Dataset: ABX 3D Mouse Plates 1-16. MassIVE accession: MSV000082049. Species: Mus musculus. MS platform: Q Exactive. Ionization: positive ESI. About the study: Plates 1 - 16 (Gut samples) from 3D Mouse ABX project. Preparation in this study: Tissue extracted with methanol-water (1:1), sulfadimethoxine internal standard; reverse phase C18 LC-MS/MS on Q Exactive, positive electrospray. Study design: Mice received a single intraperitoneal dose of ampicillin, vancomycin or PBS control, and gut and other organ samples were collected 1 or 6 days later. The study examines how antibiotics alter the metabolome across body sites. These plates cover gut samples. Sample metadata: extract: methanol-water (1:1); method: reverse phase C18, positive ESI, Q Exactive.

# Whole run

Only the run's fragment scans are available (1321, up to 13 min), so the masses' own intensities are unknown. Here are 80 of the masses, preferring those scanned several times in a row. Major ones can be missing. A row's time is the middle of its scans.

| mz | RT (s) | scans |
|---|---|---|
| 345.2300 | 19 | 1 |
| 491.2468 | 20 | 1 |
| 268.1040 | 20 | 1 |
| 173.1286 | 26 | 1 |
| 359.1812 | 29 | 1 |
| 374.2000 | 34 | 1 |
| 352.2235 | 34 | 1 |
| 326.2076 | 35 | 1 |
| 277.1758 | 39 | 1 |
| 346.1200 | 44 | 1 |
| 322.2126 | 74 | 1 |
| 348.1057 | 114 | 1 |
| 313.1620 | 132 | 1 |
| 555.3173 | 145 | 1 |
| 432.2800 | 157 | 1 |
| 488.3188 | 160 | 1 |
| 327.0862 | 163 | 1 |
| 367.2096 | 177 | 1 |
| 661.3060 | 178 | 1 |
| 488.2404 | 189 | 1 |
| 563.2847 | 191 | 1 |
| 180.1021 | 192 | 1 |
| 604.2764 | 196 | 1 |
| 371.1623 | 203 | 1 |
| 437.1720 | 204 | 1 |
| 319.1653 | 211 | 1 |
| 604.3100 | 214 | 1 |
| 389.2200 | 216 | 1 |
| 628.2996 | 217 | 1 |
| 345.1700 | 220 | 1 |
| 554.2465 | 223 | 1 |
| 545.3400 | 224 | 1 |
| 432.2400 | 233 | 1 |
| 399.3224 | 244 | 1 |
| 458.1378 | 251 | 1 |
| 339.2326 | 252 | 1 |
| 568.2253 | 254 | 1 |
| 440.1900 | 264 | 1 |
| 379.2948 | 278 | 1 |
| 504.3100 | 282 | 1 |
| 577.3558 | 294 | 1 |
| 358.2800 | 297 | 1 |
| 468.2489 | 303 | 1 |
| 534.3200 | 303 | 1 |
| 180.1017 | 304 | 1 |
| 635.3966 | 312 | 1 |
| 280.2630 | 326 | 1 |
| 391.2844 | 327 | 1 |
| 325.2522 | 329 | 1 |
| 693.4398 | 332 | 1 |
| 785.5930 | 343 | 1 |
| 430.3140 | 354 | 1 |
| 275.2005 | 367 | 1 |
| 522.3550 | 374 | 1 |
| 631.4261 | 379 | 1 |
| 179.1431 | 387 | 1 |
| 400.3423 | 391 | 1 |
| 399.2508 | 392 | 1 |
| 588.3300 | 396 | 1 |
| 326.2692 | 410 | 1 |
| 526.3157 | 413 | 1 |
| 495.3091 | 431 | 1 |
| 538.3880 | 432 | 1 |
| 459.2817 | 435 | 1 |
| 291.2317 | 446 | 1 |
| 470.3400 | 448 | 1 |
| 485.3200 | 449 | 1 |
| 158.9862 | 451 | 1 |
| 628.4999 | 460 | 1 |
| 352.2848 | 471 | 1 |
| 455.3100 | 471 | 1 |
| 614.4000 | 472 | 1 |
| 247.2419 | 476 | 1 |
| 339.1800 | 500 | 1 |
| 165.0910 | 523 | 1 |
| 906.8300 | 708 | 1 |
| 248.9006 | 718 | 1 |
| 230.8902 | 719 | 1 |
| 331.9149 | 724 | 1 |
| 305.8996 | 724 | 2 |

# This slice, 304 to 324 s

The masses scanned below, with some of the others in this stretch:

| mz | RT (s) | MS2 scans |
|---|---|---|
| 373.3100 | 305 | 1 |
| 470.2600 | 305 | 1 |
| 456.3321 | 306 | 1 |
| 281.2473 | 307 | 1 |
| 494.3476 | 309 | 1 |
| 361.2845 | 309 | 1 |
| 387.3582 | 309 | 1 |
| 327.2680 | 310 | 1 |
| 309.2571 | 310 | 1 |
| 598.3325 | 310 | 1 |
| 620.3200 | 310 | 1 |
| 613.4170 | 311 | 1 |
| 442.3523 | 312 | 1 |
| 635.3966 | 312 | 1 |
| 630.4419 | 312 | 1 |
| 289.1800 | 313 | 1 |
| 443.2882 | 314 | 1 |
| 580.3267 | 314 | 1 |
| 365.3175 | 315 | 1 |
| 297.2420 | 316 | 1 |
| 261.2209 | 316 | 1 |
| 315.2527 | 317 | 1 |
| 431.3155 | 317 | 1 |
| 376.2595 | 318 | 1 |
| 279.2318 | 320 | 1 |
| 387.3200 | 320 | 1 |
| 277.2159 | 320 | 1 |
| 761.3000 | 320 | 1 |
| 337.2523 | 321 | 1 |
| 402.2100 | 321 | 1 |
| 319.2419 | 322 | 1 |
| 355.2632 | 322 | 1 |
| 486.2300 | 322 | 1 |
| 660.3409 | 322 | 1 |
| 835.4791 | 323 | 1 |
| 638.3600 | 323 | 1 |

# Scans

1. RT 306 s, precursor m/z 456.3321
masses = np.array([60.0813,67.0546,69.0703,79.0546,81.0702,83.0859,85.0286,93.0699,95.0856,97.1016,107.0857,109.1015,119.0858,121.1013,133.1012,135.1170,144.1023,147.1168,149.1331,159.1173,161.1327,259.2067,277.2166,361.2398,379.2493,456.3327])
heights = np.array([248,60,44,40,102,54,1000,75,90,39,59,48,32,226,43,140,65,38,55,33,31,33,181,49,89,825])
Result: Fragments are those of a acylcarnitine. Mass fits CAR 18:2;O2, C25H45NO6, as [M+H]+. Only the carbons, unsaturation and extra oxygens of the chain are known.
Peak formulas, by exact mass: 60.0813 C3H10N+; 67.0546 C5H7+; 69.0703 C5H9+; 81.0702 C6H9+; 83.0859 C6H11+; 85.0286 C4H5O2+; 93.0699 C7H9+; 95.0856 C7H11+; 107.0857 C8H11+; 109.1015 C8H13+; 121.1013 C9H13+; 133.1012 C10H13+; 135.1170 C10H15+; 144.1023 C7H14NO2+; 149.1331 C11H17+; 277.2166 C18H29O2+; 379.2493 C22H35O5+; 456.3327 C25H46NO6+ (precursor)

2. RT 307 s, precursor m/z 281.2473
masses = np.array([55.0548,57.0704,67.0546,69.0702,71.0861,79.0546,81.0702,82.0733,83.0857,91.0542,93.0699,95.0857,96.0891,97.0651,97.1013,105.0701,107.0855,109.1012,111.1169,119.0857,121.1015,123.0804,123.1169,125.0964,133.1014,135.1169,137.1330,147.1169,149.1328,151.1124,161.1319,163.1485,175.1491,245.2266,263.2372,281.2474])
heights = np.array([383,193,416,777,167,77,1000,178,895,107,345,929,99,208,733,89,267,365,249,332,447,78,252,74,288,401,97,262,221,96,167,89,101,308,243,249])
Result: Ion formula C18H33O2+; adduct and structure open. Confidence 1.00. Likely class: Fatty Acyls.
Peak formulas, by exact mass: 55.0548 C4H7+; 57.0704 C4H9+; 67.0546 C5H7+; 69.0702 C5H9+; 71.0861 C5H11+; 79.0546 C6H7+; 81.0702 C6H9+; 83.0857 C6H11+; 91.0542 C7H7+; 93.0699 C7H9+; 95.0857 C7H11+; 97.0651 C6H9O+; 97.1013 C7H13+; 105.0701 C8H9+; 107.0855 C8H11+; 109.1012 C8H13+; 111.1169 C8H15+; 119.0857 C9H11+; 121.1015 C9H13+; 123.0804 C8H11O+; 123.1169 C9H15+; 125.0964 C8H13O+; 133.1014 C10H13+; 135.1169 C10H15+; 137.1330 C10H17+; 147.1169 C11H15+; 149.1328 C11H17+; 151.1124 C10H15O+; 163.1485 C12H19+; 245.2266 C18H29+; 263.2372 C18H31O+; 281.2474 C18H33O2+ (precursor)

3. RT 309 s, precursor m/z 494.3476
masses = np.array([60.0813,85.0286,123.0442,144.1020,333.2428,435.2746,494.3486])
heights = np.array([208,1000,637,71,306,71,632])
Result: Lipid: CAR 21:4;O2 (C28H47NO6, [M+H]+).
Peak formulas, by exact mass: 60.0813 C3H10N+; 85.0286 C4H5O2+; 123.0442 C7H7O2+; 144.1020 C7H14NO2+; 333.2428 C21H33O3+; 435.2746 C25H39O6+; 494.3486 C28H48NO6+ (precursor)

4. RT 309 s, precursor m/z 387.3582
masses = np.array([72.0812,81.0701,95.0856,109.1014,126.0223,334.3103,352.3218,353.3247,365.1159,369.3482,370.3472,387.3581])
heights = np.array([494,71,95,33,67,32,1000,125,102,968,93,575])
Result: Ion C22H47N2O3+, likely [M+H]+ of C22H46N2O3; structure open. Confidence 0.99.
Possible structures for C22H46N2O3 [M+H]+ (probability): CCCCCCCCC(O)C(O)CCCCCCCC(=O)NCCCCN (in silico) 11%; not listed 89%
Peak formulas, by exact mass: 72.0812 C4H10N+; 81.0701 C6H9+; 95.0856 C7H11+; 352.3218 C22H42NO2+; 369.3482 C22H45N2O2+; 387.3581 C22H47N2O3+ (precursor)

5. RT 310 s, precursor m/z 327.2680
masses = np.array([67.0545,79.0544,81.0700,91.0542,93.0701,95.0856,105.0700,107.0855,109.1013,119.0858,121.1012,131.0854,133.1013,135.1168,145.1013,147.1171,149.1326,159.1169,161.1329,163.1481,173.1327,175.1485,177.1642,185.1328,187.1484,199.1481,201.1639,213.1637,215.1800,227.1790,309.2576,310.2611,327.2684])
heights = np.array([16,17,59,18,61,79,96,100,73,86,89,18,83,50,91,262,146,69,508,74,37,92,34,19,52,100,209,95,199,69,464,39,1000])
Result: Ion formula C23H35O+; adduct and structure open. Confidence 1.00.
Possible structures for C23H34O [M+H]+ (probability): C=C1C=CCC23CCC4C(CCC5CC(O)CCC54C)C2CCC13 7%; C#CC(C)C1CCC2C3CC=C4CC(O)CCC4(C)C3CCC12C 6%; CC1CC(O)CC2CCC3=C4CCC5CCCCC5C4=CCC3C12 3%; not listed 84%
Peak formulas, by exact mass: 81.0700 C6H9+; 93.0701 C7H9+; 95.0856 C7H11+; 105.0700 C8H9+; 107.0855 C8H11+; 109.1013 C8H13+; 119.0858 C9H11+; 121.1012 C9H13+; 133.1013 C10H13+; 135.1168 C10H15+; 145.1013 C11H13+; 147.1171 C11H15+; 149.1326 C11H17+; 159.1169 C12H15+; 161.1329 C12H17+; 163.1481 C12H19+; 173.1327 C13H17+; 175.1485 C13H19+; 177.1642 C13H21+; 187.1484 C14H19+; 199.1481 C15H19+; 201.1639 C15H21+; 213.1637 C16H21+; 215.1800 C16H23+; 227.1790 C17H23+; 309.2576 C23H33+; 327.2684 C23H35O+ (precursor)

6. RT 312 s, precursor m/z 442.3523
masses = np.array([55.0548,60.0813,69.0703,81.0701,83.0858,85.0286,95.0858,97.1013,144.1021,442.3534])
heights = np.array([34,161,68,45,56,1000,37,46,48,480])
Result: Level 3: CAR 18:1;O | C25H47NO5 | [M+H]+.
Peak formulas, by exact mass: 60.0813 C3H10N+; 69.0703 C5H9+; 81.0701 C6H9+; 83.0858 C6H11+; 85.0286 C4H5O2+; 97.1013 C7H13+; 144.1021 C7H14NO2+; 442.3534 C25H48NO5+ (precursor)

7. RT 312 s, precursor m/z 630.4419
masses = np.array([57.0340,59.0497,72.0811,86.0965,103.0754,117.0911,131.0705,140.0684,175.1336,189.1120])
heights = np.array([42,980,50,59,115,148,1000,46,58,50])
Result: Ion C30H64NO12+, likely [M+NH4]+ of C30H60O12; structure open. Confidence 0.94.
Possible structures for C30H60O12 [M+NH4]+ (probability): CC(O)COC(C)COC(C)COC(C)COC(C)COC(C)COC(C)COC(C)COC(C)COC(C)C(=O)O (in silico) 11%; CC(O)COC(C)COC(C)COC(C)COC(C)COC(C)COC(C)COC(C)COC(C)COCCC(=O)O 4%; not listed 85%
Peak formulas, by exact mass: 57.0340 C3H5O+; 59.0497 C3H7O+; 103.0754 C5H11O2+; 117.0911 C6H13O2+; 131.0705 C6H11O3+; 175.1336 C9H19O3+; 189.1120 C9H17O4+

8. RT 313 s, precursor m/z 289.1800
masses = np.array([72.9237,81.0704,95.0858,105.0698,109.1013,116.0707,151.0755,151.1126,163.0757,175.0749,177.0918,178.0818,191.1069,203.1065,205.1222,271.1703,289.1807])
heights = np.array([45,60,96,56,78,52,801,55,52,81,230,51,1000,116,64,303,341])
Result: Ion formula C18H25O3+; adduct and structure open. Confidence 0.99.
Peak formulas, by exact mass: 81.0704 C6H9+; 95.0858 C7H11+; 105.0698 C8H9+; 109.1013 C8H13+; 151.0755 C9H11O2+; 151.1126 C10H15O+; 163.0757 C10H11O2+; 175.0749 C11H11O2+; 177.0918 C11H13O2+; 191.1069 C12H15O2+; 203.1065 C13H15O2+; 205.1222 C13H17O2+; 271.1703 C18H23O2+; 289.1807 C18H25O3+ (precursor)

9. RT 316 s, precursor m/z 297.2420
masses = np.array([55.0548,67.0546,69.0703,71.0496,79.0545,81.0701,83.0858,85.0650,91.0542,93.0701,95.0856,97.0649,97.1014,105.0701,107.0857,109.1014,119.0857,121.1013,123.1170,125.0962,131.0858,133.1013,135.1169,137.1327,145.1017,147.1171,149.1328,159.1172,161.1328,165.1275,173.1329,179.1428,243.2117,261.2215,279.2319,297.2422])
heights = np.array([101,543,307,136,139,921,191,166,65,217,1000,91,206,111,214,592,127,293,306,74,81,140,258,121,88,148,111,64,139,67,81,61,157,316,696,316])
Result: Ion formula C18H33O3+; adduct and structure open. Confidence 1.00.
Peak formulas, by exact mass: 55.0548 C4H7+; 67.0546 C5H7+; 69.0703 C5H9+; 71.0496 C4H7O+; 79.0545 C6H7+; 81.0701 C6H9+; 83.0858 C6H11+; 85.0650 C5H9O+; 91.0542 C7H7+; 93.0701 C7H9+; 95.0856 C7H11+; 97.0649 C6H9O+; 97.1014 C7H13+; 105.0701 C8H9+; 107.0857 C8H11+; 109.1014 C8H13+; 119.0857 C9H11+; 121.1013 C9H13+; 123.1170 C9H15+; 125.0962 C8H13O+; 131.0858 C10H11+; 133.1013 C10H13+; 135.1169 C10H15+; 137.1327 C10H17+; 145.1017 C11H13+; 147.1171 C11H15+; 149.1328 C11H17+; 159.1172 C12H15+; 161.1328 C12H17+; 165.1275 C11H17O+; 179.1428 C12H19O+; 243.2117 C18H27+; 261.2215 C18H29O+; 279.2319 C18H31O2+; 297.2422 C18H33O3+ (precursor)

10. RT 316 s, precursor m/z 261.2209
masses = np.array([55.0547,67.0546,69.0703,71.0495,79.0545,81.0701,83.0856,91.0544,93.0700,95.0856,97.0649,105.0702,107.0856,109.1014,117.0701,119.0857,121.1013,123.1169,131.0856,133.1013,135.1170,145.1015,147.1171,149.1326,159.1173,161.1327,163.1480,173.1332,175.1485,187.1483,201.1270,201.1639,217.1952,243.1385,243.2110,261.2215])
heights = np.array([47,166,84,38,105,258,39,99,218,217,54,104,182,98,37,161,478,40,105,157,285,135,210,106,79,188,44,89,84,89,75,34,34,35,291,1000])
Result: Ion formula C18H29O+; adduct and structure open. Confidence 1.00.
Peak formulas, by exact mass: 55.0547 C4H7+; 67.0546 C5H7+; 69.0703 C5H9+; 71.0495 C4H7O+; 79.0545 C6H7+; 81.0701 C6H9+; 83.0856 C6H11+; 91.0544 C7H7+; 93.0700 C7H9+; 95.0856 C7H11+; 97.0649 C6H9O+; 105.0702 C8H9+; 107.0856 C8H11+; 109.1014 C8H13+; 117.0701 C9H9+; 119.0857 C9H11+; 121.1013 C9H13+; 123.1169 C9H15+; 131.0856 C10H11+; 133.1013 C10H13+; 135.1170 C10H15+; 145.1015 C11H13+; 147.1171 C11H15+; 149.1326 C11H17+; 159.1173 C12H15+; 161.1327 C12H17+; 163.1480 C12H19+; 173.1332 C13H17+; 175.1485 C13H19+; 187.1483 C14H19+; 201.1639 C15H21+; 217.1952 C16H25+; 243.2110 C18H27+; 261.2215 C18H29O+ (precursor)

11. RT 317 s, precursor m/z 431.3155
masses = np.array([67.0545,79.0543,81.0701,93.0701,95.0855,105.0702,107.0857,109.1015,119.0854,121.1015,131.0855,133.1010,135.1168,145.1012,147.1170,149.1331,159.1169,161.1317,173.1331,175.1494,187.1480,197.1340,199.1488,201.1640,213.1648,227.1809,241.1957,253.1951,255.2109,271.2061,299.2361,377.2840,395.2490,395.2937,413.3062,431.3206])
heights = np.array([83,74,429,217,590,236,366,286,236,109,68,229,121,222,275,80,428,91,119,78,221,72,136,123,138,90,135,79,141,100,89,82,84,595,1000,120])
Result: Ion formula C27H43O4+; adduct and structure open. Confidence 1.00. Likely class: Steroids and steroid derivatives.
Peak formulas, by exact mass: 67.0545 C5H7+; 79.0543 C6H7+; 81.0701 C6H9+; 93.0701 C7H9+; 95.0855 C7H11+; 105.0702 C8H9+; 107.0857 C8H11+; 109.1015 C8H13+; 119.0854 C9H11+; 121.1015 C9H13+; 131.0855 C10H11+; 133.1010 C10H13+; 135.1168 C10H15+; 145.1012 C11H13+; 147.1170 C11H15+; 149.1331 C11H17+; 159.1169 C12H15+; 161.1317 C12H17+; 173.1331 C13H17+; 187.1480 C14H19+; 199.1488 C15H19+; 201.1640 C15H21+; 213.1648 C16H21+; 241.1957 C18H25+; 253.1951 C19H25+; 255.2109 C19H27+; 271.2061 C19H27O+; 299.2361 C21H31O+; 377.2840 C27H37O+; 395.2937 C27H39O2+; 413.3062 C27H41O3+; 431.3206 C27H43O4+ (precursor)

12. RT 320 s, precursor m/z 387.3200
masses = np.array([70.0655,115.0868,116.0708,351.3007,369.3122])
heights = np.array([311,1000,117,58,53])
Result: Formula C21H42N2O4, ion [M+H]+. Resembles 3-hydroxyhexadecanoyl ornithine (CCCCCCCCCCCCCC(O)CC(=O)NC(CCCN)C(=O)O) but not peak for peak; possibly an isomer. Ambiguous: (3-hydroxypentadecanoyl)lysine fits too.
Peak formulas, by exact mass: 70.0655 C4H8N+; 115.0868 C5H11N2O+; 116.0708 C5H10NO2+; 351.3007 C21H39N2O2+; 369.3122 C21H41N2O3+

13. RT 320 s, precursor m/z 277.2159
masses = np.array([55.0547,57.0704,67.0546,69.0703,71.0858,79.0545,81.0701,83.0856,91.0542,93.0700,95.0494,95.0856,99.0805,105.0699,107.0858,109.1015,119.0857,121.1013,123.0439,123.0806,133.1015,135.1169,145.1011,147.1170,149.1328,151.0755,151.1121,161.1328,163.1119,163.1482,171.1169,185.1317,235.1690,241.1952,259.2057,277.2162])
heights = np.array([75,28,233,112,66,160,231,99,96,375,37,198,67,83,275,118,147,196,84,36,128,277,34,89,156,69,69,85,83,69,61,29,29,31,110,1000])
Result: Ion formula C18H29O2+; adduct and structure open. Confidence 1.00. Likely class: Fatty Acyls.
Peak formulas, by exact mass: 55.0547 C4H7+; 57.0704 C4H9+; 67.0546 C5H7+; 69.0703 C5H9+; 71.0858 C5H11+; 79.0545 C6H7+; 81.0701 C6H9+; 83.0856 C6H11+; 91.0542 C7H7+; 93.0700 C7H9+; 95.0494 C6H7O+; 95.0856 C7H11+; 99.0805 C6H11O+; 105.0699 C8H9+; 107.0858 C8H11+; 109.1015 C8H13+; 119.0857 C9H11+; 121.1013 C9H13+; 123.0439 C7H7O2+; 123.0806 C8H11O+; 133.1015 C10H13+; 135.1169 C10H15+; 145.1011 C11H13+; 147.1170 C11H15+; 149.1328 C11H17+; 151.0755 C9H11O2+; 151.1121 C10H15O+; 161.1328 C12H17+; 163.1119 C11H15O+; 163.1482 C12H19+; 235.1690 C15H23O2+; 241.1952 C18H25+; 259.2057 C18H27O+; 277.2162 C18H29O2+ (precursor)

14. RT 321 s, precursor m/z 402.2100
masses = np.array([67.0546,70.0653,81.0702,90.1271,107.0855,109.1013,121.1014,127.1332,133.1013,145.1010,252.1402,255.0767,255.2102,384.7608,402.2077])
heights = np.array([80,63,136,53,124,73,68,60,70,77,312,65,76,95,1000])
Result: Small ions: 145.1010 C11H13+, 133.1013 C10H13+, 121.1014 C9H13+, 109.1013 C8H13+, 107.0855 C8H11+, 81.0702 C6H9+, 70.0653 C4H8N+, 67.0546 C5H7+.

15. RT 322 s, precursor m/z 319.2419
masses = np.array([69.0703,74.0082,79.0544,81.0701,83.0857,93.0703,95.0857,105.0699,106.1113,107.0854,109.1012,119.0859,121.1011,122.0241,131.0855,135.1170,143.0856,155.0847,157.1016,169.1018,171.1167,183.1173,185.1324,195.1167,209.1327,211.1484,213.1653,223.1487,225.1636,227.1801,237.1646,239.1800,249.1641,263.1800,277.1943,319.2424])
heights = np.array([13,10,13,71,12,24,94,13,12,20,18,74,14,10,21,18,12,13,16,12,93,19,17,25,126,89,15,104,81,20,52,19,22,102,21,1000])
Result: Ion formula C24H31+; adduct and structure open. Confidence 0.90.
Peak formulas, by exact mass: 69.0703 C5H9+; 79.0544 C6H7+; 81.0701 C6H9+; 83.0857 C6H11+; 93.0703 C7H9+; 95.0857 C7H11+; 105.0699 C8H9+; 107.0854 C8H11+; 109.1012 C8H13+; 119.0859 C9H11+; 121.1011 C9H13+; 131.0855 C10H11+; 135.1170 C10H15+; 143.0856 C11H11+; 157.1016 C12H13+; 169.1018 C13H13+; 171.1167 C13H15+; 183.1173 C14H15+; 185.1324 C14H17+; 195.1167 C15H15+; 209.1327 C16H17+; 211.1484 C16H19+; 223.1487 C17H19+; 225.1636 C17H21+; 227.1801 C17H23+; 237.1646 C18H21+; 239.1800 C18H23+; 249.1641 C19H21+; 263.1800 C20H23+; 277.1943 C21H25+; 319.2424 C24H31+ (precursor)

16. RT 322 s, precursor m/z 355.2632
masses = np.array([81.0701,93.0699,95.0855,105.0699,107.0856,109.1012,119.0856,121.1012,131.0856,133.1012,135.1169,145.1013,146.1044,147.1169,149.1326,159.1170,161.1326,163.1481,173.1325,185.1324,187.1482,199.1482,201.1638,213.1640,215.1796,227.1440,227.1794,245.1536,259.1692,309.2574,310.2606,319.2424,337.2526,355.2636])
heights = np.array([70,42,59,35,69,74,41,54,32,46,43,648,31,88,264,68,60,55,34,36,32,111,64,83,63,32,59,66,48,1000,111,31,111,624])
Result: Ion formula C24H35O2+; adduct and structure open. Confidence 1.00. Likely class: Steroids and steroid derivatives.
Peak formulas, by exact mass: 81.0701 C6H9+; 93.0699 C7H9+; 95.0855 C7H11+; 107.0856 C8H11+; 109.1012 C8H13+; 119.0856 C9H11+; 121.1012 C9H13+; 133.1012 C10H13+; 135.1169 C10H15+; 145.1013 C11H13+; 147.1169 C11H15+; 149.1326 C11H17+; 159.1170 C12H15+; 161.1326 C12H17+; 163.1481 C12H19+; 199.1482 C15H19+; 201.1638 C15H21+; 213.1640 C16H21+; 215.1796 C16H23+; 227.1794 C17H23+; 245.1536 C16H21O2+; 259.1692 C17H23O2+; 309.2574 C23H33+; 337.2526 C24H33O+; 355.2636 C24H35O2+ (precursor)

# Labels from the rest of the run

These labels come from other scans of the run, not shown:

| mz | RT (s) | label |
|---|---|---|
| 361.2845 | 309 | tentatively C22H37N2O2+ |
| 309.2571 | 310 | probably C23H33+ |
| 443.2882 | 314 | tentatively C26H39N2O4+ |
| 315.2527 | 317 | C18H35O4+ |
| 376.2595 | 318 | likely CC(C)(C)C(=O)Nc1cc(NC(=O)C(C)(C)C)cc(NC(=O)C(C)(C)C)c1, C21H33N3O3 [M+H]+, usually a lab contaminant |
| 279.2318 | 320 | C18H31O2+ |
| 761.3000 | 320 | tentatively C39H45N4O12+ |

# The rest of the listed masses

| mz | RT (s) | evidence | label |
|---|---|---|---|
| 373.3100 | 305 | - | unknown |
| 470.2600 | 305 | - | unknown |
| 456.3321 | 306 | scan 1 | CAR 18:2;O2, C25H45NO6 [M+H]+ |
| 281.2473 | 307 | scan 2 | C18H33O2+ |
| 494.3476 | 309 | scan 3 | CAR 21:4;O2, C28H47NO6 [M+H]+ |
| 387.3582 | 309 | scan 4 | probably C22H46N2O3 [M+H]+ |
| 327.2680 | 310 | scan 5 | C23H35O+ |
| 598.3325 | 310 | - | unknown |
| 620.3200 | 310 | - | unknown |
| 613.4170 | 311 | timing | probably [M+H]+ of the molecule that gives 630.4419 (C30H60O12) |
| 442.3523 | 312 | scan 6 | CAR 18:1;O, C25H47NO5 [M+H]+ |
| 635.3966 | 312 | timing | probably [M+Na]+ of the molecule that gives 630.4419 (C30H60O12) |
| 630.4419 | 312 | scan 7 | probably C30H60O12 [M+NH4]+ |
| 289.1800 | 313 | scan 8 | C18H25O3+ |
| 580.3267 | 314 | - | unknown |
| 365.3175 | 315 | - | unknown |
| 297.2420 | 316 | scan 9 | C18H33O3+ |
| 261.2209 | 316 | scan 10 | C18H29O+ |
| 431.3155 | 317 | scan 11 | C27H43O4+ |
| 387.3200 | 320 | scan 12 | tentatively 3-hydroxyhexadecanoyl ornithine or an isomer, C21H42N2O4 [M+H]+ |
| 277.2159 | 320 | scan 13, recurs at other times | C18H29O2+ (perhaps background, or a peak's tail) |
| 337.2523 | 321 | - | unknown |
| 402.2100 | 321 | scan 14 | unknown |
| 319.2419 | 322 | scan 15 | C24H31+ |
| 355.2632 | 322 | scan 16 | C24H35O2+ |
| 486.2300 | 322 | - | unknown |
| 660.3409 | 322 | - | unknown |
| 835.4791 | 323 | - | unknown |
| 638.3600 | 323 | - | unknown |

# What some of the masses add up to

- At 312 s, 3 masses probably come from one molecule, C30H60O12: 630.4419 [M+NH4]+, 613.4170 [M+H]+ and 635.3966 [M+Na]+.